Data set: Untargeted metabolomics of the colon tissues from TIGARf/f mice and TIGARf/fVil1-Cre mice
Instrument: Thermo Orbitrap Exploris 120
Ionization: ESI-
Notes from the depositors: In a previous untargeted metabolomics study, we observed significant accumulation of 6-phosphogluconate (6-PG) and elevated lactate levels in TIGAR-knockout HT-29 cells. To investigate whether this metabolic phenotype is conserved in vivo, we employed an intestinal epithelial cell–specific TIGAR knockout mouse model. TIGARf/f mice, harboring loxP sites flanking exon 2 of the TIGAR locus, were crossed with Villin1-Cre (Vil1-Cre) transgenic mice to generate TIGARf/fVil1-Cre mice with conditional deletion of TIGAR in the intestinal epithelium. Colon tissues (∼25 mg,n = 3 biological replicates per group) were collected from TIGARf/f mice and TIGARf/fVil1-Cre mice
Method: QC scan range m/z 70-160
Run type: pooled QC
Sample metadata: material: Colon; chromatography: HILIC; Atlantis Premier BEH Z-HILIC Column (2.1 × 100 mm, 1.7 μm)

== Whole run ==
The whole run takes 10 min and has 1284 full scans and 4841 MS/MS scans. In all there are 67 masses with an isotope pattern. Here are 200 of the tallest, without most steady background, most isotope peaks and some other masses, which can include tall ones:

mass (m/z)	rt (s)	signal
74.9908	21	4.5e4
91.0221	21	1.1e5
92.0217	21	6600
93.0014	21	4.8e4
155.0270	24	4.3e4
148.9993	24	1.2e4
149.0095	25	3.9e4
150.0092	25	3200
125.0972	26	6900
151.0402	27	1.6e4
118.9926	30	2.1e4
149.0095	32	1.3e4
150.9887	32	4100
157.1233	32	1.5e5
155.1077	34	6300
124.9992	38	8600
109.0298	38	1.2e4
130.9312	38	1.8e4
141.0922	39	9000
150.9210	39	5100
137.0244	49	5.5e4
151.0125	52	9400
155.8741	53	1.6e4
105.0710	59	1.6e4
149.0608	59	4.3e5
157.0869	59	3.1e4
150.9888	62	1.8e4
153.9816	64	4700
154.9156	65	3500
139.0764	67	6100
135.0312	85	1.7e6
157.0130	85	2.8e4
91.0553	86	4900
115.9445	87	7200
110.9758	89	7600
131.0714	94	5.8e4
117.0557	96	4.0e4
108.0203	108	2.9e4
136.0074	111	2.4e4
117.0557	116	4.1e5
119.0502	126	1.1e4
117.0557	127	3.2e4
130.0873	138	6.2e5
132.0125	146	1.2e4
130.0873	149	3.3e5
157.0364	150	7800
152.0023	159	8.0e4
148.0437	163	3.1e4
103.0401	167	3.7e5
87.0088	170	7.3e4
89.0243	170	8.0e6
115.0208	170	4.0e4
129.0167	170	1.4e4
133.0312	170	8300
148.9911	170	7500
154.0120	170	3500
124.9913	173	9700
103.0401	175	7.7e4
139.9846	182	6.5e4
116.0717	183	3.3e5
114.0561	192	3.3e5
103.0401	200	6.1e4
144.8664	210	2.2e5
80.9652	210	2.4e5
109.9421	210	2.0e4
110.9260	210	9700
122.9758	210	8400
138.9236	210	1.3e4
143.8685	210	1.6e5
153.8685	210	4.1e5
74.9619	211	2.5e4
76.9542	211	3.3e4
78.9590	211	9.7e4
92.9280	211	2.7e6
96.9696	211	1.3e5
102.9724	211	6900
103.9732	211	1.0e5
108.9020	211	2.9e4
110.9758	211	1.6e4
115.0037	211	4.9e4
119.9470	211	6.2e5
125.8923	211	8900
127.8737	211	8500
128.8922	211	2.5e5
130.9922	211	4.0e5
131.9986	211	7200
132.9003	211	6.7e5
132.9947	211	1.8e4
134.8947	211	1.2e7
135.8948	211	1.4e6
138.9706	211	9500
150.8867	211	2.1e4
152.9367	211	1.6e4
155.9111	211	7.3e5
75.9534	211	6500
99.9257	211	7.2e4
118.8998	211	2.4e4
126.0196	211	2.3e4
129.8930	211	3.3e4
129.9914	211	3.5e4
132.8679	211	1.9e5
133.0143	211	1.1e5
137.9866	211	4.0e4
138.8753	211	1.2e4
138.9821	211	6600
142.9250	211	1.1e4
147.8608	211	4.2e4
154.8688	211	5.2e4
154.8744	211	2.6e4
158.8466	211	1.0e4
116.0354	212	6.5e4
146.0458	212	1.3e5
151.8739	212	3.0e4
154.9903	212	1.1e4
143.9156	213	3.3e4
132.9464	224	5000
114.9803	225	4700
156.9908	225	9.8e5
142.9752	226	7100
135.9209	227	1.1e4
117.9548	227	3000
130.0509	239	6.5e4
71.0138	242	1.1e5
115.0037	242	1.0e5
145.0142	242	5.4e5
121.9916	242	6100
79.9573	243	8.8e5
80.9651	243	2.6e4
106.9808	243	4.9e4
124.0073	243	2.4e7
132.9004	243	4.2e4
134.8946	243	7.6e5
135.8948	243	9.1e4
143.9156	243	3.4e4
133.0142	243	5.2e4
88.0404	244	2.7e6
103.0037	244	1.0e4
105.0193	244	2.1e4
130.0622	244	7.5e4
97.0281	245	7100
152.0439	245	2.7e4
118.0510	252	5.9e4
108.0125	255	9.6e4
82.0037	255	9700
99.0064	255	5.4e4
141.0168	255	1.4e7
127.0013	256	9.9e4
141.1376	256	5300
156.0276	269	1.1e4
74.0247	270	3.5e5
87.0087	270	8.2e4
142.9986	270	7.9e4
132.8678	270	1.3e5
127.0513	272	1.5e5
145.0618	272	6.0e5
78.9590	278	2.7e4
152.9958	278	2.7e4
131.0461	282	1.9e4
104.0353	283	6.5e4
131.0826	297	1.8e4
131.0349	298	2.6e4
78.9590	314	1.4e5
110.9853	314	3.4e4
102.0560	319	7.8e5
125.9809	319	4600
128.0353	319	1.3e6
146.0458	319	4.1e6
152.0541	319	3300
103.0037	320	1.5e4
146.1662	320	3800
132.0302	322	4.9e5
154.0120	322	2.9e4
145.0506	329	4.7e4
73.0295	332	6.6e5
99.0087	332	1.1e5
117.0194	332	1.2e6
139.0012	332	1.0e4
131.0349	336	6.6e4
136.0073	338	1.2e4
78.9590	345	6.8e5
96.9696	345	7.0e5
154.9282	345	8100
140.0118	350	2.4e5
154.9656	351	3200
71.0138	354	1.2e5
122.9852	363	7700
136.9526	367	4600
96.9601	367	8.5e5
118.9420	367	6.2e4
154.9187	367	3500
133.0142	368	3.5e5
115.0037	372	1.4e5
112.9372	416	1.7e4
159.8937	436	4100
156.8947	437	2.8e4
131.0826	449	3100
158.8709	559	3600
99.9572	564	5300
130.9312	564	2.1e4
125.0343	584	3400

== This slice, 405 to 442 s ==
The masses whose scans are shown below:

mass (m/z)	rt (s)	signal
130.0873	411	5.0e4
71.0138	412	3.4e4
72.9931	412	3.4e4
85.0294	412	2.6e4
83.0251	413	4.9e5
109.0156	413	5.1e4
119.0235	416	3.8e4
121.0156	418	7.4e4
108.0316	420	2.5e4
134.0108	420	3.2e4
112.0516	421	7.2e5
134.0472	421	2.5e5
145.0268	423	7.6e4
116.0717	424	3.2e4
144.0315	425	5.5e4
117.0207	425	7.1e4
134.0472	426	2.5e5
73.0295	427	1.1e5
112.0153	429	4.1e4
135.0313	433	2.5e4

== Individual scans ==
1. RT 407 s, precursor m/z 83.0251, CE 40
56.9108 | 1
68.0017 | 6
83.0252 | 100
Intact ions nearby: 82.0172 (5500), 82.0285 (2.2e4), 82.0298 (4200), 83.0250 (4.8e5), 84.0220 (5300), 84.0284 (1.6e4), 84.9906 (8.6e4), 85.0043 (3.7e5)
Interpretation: Likely formula C3H4N2O ([M-H]-, ion C3H3N2O-). This scan alone may not settle the call. Estimated probability 0.85.
Peak formulas, by exact mass: 68.0017: C2N2O-• | 83.0252: precursor

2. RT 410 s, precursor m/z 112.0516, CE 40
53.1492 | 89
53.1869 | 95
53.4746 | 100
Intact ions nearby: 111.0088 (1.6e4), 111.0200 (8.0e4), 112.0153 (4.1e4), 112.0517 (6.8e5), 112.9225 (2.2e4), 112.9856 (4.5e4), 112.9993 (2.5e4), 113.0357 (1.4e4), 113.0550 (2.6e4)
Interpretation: Composition C4H6N3O-; not identified further. This scan alone may not settle the call. Much of the strong signal is not assigned to this ion.

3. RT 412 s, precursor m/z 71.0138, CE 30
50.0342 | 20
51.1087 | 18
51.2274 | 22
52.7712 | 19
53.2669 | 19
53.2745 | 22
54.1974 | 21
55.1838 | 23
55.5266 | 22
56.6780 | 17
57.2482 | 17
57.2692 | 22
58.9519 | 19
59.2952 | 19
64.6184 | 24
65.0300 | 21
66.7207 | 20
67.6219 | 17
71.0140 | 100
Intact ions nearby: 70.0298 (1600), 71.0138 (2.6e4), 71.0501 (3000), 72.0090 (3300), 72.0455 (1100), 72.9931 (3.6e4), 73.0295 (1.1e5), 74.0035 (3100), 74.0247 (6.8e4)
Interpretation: Best ion formula, uncertain: C3H3O2-. Much of the strong signal is not assigned to this ion.

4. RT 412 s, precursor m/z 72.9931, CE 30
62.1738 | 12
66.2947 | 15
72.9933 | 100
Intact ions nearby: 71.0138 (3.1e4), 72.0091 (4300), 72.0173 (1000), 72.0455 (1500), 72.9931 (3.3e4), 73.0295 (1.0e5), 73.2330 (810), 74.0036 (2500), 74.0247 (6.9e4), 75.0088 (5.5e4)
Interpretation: Composition C2HO3-; not identified further. This ion alone may not settle the call. The spectrum may be mixed.

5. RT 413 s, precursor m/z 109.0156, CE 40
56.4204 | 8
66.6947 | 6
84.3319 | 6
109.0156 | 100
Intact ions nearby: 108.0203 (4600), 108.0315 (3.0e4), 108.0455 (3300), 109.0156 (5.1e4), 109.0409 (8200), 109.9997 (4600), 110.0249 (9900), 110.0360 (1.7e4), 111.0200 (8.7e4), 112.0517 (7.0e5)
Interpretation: Best ion formula, uncertain: C3HN4O-. This scan alone may not settle the call.

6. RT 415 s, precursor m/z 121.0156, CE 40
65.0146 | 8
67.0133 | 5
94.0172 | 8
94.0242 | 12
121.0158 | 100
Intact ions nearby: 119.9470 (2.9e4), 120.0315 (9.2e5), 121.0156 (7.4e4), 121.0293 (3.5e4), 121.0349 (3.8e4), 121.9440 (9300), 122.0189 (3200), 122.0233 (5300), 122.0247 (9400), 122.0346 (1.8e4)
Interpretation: Best ion formula, uncertain: C4HN4O-. This scan alone may not settle the call. The spectrum may be mixed.

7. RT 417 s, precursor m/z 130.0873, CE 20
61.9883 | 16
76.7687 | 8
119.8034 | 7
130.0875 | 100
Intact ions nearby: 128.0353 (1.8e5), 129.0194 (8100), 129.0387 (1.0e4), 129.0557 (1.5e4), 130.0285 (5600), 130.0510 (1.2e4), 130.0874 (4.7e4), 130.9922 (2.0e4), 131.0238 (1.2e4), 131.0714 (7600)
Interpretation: Best ion formula, uncertain: C6H12NO2-. This scan alone may not settle the call.

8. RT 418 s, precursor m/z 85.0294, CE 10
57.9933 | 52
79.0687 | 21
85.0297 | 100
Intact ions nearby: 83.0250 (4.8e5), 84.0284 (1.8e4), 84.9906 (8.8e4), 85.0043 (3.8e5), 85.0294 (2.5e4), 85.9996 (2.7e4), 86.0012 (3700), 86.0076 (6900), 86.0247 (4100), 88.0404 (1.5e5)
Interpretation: Composition C4H5O2-; not identified further. Possibly formed in the source. The spectrum may be mixed.

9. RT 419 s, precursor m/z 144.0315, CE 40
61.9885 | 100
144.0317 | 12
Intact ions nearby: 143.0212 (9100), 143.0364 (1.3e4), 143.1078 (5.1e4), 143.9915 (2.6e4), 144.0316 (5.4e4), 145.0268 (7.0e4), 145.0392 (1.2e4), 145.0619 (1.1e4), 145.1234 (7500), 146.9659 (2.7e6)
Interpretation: Best ion formula, uncertain: C6H2N5-. Much of the strong signal is not assigned to this ion. The spectrum may be mixed.

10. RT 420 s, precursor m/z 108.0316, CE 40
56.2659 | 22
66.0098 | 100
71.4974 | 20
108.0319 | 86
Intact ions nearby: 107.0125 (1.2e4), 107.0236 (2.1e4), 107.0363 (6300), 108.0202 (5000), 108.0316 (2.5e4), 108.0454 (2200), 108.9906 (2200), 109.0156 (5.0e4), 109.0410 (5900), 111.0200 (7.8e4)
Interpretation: Likely formula C3H3N5 ([M-H]-, ion C3H2N5-). This scan alone may not settle the call. Estimated probability 0.84.

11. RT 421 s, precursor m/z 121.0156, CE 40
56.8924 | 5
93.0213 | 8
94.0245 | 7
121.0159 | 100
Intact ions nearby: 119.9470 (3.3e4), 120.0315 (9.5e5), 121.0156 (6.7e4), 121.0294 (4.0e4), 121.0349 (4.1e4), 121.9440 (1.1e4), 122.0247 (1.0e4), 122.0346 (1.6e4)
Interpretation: Best ion formula, uncertain: C4HN4O-. This scan alone may not settle the call. The spectrum may be mixed.

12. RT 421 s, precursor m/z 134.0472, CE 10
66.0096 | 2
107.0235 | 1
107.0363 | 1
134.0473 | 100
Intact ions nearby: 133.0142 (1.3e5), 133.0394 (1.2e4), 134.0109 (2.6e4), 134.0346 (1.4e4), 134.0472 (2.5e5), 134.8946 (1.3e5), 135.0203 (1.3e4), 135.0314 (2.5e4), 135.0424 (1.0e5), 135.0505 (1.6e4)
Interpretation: Composition C5H4N5-; not identified further. Estimated probability 1.00.
Peak formulas, by exact mass: 107.0363: C4H3N4- loss of HCN | 134.0473: precursor

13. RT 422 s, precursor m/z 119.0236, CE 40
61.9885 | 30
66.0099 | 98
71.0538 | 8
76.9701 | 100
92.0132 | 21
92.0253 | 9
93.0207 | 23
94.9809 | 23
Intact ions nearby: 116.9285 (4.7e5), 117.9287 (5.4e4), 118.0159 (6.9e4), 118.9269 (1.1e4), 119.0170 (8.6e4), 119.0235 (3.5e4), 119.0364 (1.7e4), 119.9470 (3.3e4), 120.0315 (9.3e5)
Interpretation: No formula scored well. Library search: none. The spectrum may be mixed.

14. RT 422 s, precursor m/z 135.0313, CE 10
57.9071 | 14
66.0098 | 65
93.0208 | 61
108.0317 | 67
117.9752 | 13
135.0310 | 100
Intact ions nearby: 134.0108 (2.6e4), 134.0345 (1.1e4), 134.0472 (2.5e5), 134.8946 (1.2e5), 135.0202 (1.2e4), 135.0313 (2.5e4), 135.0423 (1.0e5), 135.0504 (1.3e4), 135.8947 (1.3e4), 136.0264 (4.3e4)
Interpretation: Composition C5H3N4O-; not identified further. Estimated probability 1.00. The spectrum may be mixed.

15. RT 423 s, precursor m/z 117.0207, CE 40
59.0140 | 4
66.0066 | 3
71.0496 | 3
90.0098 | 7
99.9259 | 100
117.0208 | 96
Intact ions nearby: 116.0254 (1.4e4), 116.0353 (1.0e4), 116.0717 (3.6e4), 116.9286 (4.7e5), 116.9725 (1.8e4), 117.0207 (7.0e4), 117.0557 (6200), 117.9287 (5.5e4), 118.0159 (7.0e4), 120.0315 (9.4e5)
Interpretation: Likely inorganic or metal-containing ion. This scan alone may not settle the call. Estimated probability 0.78. The spectrum may be mixed.

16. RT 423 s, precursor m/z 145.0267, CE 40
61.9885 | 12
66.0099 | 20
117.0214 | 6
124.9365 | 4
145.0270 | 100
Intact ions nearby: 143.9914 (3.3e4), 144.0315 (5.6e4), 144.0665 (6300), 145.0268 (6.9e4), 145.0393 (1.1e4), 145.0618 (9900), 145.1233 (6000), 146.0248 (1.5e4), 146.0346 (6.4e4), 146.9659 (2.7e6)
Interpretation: Best ion formula, uncertain: C5HN6-. This scan alone may not settle the call.

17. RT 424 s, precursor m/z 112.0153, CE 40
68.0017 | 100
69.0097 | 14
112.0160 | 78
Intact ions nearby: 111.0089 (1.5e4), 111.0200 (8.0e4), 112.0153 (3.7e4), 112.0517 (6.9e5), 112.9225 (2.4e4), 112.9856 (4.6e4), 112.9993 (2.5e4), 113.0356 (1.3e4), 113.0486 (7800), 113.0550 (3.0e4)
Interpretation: Likely formula C3H3N3O2 ([M-H]-, ion C3H2N3O2-). Estimated probability 0.98.
Peak formulas, by exact mass: 68.0017: C2N2O-• | 69.0097: C2HN2O- loss of HNCO | 112.0160: precursor

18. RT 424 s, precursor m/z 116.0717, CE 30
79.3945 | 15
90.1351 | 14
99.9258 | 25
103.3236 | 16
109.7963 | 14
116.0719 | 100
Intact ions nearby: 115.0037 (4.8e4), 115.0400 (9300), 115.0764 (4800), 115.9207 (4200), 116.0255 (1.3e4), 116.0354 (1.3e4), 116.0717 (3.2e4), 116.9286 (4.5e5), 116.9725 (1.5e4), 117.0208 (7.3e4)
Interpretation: Best ion formula, uncertain: C5H10NO2-. This scan alone may not settle the call. The spectrum may be mixed.

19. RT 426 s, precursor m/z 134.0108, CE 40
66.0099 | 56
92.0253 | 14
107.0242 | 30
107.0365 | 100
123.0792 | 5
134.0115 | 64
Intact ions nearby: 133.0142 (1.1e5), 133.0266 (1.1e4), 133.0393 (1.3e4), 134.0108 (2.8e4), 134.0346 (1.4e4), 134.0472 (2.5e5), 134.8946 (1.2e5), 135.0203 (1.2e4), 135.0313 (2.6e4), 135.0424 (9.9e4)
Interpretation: No formula scored well. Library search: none. The spectrum may be mixed.

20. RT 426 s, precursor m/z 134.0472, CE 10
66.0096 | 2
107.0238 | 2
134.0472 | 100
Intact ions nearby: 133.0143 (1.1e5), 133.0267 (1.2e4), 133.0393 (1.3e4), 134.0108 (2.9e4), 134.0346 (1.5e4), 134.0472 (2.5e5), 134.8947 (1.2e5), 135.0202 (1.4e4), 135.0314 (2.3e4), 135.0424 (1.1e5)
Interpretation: Composition C5H4N5-; not identified further. Estimated probability 1.00.

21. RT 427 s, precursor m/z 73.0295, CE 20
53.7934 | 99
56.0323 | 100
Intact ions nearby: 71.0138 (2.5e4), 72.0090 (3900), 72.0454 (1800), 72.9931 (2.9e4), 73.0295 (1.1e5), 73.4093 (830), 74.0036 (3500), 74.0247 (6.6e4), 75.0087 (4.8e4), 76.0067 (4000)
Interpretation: Best ion formula, uncertain: C3H5O2-. This scan alone may not settle the call. Much of the strong signal is not assigned to this ion.

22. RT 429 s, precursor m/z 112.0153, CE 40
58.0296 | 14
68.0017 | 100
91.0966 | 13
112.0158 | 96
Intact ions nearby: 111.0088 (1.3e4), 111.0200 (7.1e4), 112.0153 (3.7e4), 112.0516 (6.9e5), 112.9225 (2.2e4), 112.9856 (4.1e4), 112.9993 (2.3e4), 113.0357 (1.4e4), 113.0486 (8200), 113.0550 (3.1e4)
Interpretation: Likely formula C3H3N3O2 ([M-H]-, ion C3H2N3O2-). Estimated probability 0.97.
Peak formulas, by exact mass: 68.0017: C2N2O-• | 112.0158: precursor

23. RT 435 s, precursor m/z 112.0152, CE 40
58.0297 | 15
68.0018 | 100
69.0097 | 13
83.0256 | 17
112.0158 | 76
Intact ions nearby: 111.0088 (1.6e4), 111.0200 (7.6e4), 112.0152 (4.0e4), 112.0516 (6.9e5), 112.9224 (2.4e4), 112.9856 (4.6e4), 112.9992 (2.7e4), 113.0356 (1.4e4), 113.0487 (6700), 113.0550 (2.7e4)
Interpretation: Likely formula C3H3N3O2 ([M-H]-, ion C3H2N3O2-). Estimated probability 0.98.
Peak formulas, by exact mass: 68.0018: C2N2O-• | 69.0097: C2HN2O- loss of HNCO | 112.0158: precursor

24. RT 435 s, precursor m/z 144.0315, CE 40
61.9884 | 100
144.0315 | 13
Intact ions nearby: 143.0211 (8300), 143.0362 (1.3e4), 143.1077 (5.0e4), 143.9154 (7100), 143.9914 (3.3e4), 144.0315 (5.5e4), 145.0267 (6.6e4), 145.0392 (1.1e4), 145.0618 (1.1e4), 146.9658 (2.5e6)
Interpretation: Best ion formula, uncertain: C6H2N5-. Much of the strong signal is not assigned to this ion. The spectrum may be mixed.

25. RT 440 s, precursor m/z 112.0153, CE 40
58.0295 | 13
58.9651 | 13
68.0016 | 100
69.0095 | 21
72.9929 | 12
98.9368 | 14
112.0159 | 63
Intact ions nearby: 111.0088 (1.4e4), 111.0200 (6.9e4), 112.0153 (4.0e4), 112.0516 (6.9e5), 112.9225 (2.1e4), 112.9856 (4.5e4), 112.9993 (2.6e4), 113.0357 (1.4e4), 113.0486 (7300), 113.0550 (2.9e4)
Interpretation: Likely formula C3H3N3O2 ([M-H]-, ion C3H2N3O2-). Estimated probability 0.96.
Peak formulas, by exact mass: 68.0016: C2N2O-• | 69.0095: C2HN2O- loss of HNCO | 112.0159: precursor

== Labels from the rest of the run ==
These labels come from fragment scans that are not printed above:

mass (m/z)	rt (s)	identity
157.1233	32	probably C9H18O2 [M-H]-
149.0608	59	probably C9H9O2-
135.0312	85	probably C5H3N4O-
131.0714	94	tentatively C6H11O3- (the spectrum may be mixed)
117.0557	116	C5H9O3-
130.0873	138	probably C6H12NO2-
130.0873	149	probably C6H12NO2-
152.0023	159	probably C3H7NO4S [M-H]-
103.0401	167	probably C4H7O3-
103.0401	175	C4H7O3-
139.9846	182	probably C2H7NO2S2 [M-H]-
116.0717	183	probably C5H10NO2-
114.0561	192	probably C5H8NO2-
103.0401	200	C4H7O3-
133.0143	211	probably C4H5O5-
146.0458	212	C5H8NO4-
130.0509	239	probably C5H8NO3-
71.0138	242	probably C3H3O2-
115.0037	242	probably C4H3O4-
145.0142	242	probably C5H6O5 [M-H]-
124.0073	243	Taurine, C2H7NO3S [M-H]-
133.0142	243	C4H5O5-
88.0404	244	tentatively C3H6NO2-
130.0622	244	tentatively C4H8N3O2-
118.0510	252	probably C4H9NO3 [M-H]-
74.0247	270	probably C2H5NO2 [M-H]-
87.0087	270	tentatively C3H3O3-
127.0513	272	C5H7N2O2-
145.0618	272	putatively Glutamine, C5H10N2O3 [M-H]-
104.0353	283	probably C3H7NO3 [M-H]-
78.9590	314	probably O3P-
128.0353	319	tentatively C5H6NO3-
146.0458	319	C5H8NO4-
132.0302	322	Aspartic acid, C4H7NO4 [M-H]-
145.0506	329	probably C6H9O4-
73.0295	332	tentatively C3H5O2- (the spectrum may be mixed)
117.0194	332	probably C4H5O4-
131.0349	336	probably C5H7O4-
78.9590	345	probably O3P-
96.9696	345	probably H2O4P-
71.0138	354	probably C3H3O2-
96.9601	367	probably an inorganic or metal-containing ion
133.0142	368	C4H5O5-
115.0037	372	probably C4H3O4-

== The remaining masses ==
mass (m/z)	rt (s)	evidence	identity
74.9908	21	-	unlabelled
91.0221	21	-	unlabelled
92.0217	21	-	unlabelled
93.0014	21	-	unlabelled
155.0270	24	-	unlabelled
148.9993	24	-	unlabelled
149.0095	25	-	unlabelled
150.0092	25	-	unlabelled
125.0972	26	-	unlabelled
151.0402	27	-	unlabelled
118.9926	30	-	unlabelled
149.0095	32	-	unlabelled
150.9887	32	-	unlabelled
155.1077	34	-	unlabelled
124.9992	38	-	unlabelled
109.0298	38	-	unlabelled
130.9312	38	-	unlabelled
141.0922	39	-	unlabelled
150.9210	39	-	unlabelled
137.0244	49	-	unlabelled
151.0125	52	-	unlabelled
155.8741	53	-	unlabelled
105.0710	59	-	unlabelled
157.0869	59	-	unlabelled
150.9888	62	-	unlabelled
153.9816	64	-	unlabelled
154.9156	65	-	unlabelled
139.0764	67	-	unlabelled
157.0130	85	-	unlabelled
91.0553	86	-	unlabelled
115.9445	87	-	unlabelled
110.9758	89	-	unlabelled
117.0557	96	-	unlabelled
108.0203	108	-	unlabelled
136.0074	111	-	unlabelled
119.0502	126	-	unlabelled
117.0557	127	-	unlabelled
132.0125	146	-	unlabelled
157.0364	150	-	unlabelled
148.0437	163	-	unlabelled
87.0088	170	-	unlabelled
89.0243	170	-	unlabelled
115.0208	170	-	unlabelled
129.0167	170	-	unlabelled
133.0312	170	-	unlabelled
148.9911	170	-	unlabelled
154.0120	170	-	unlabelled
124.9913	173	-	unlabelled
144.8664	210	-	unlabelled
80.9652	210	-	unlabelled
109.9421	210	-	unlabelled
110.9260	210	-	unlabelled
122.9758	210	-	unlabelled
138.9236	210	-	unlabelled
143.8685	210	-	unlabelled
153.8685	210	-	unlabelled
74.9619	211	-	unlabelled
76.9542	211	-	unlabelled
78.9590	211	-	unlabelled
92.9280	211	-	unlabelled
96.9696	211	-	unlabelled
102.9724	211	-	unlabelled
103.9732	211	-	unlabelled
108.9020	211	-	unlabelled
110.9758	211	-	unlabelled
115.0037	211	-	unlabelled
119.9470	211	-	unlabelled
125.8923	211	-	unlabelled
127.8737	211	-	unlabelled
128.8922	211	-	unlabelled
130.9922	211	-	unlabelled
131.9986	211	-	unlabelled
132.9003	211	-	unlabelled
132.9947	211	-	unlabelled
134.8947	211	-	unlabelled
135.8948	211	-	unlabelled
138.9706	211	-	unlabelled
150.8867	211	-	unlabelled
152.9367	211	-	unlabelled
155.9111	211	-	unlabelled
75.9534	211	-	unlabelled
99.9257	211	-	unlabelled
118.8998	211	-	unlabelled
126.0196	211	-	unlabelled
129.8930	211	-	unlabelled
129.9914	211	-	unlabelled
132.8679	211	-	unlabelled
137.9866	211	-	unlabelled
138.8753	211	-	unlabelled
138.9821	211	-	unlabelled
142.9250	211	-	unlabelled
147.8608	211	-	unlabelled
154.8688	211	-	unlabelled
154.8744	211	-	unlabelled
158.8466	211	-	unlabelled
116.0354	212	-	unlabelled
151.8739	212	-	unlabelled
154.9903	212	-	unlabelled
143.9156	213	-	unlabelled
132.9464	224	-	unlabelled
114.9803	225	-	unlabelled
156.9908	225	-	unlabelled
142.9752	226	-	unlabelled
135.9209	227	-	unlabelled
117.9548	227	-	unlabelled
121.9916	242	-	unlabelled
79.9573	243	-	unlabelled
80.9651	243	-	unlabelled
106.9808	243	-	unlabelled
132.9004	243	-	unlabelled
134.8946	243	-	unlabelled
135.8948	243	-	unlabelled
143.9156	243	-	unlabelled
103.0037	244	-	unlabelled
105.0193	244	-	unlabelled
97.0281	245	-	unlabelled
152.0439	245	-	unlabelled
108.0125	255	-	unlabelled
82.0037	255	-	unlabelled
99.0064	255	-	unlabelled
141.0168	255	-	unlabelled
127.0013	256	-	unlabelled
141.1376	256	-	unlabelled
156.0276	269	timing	probably [M-H+CH3COONa]- of the molecule that gives 74.0247 (C2H5NO2)
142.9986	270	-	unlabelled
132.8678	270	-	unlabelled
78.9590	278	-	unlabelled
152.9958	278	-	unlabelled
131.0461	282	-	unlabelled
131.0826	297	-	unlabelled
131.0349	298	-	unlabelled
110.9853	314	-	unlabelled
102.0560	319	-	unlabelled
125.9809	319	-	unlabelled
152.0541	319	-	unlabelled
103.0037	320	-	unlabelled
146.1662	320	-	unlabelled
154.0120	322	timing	probably [M+Na-2H]- of the molecule that gives 132.0302 (Aspartic acid)
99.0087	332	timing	probably [M-H-H2O]- of the molecule that gives 117.0194 (C4H6O4)
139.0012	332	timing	probably [M+Na-2H]- of the molecule that gives 117.0194 (C4H6O4)
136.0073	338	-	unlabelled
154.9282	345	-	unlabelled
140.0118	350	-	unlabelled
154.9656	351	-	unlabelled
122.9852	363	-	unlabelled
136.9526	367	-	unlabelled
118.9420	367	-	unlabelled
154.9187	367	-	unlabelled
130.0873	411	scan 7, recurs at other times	tentatively C6H12NO2- (perhaps background, or a peak's tail)
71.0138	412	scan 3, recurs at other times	tentatively C3H3O2- (the spectrum may be mixed) (perhaps background, or a peak's tail)
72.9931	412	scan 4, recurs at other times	probably C2HO3- (the spectrum may be mixed) (perhaps background, or a peak's tail)
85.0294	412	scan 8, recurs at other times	probably C4H5O2- (the spectrum may be mixed) (perhaps background, or a peak's tail)
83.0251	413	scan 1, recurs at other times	probably C3H4N2O [M-H]- (perhaps background, or a peak's tail)
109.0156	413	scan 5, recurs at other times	tentatively C3HN4O- (perhaps background, or a peak's tail)
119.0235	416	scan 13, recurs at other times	unlabelled (perhaps background, or a peak's tail)
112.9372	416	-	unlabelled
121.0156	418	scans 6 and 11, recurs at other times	tentatively C4HN4O- (the spectrum may be mixed) (perhaps background, or a peak's tail)
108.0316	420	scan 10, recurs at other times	probably C3H3N5 [M-H]- (perhaps background, or a peak's tail)
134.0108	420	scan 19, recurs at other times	unlabelled (perhaps background, or a peak's tail)
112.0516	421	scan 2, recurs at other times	probably C4H6N3O- (the spectrum may be mixed) (perhaps background, or a peak's tail)
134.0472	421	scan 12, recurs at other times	C5H4N5- (perhaps background, or a peak's tail)
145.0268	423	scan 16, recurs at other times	tentatively C5HN6- (perhaps background, or a peak's tail)
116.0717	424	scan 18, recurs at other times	tentatively C5H10NO2- (the spectrum may be mixed) (perhaps background, or a peak's tail)
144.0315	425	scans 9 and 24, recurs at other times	tentatively C6H2N5- (the spectrum may be mixed) (perhaps background, or a peak's tail)
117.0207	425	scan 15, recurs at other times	probably an inorganic or metal-containing ion (perhaps background, or a peak's tail)
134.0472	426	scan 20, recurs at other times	C5H4N5- (perhaps background, or a peak's tail)
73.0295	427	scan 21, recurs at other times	tentatively C3H5O2- (the spectrum may be mixed) (perhaps background, or a peak's tail)
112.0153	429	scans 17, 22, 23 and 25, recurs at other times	probably C3H3N3O2 [M-H]- (perhaps background, or a peak's tail)
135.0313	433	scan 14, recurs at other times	C5H3N4O- (the spectrum may be mixed) (perhaps background, or a peak's tail)
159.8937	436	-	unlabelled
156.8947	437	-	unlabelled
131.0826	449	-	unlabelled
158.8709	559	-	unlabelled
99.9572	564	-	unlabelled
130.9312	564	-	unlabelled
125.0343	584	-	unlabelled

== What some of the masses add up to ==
- At 270 s, 2 masses probably come from one molecule, C2H5NO2: 74.0247 [M-H]- and 156.0276 [M-H+CH3COONa]-.
- At 322 s, 2 masses probably come from one molecule, Aspartic acid (C4H7NO4): 132.0302 [M-H]- and 154.0120 [M+Na-2H]-.
- At 332 s, 3 masses probably come from one molecule, C4H6O4: 117.0194 [M-H]-, 139.0012 [M+Na-2H]- and 99.0087 [M-H-H2O]-.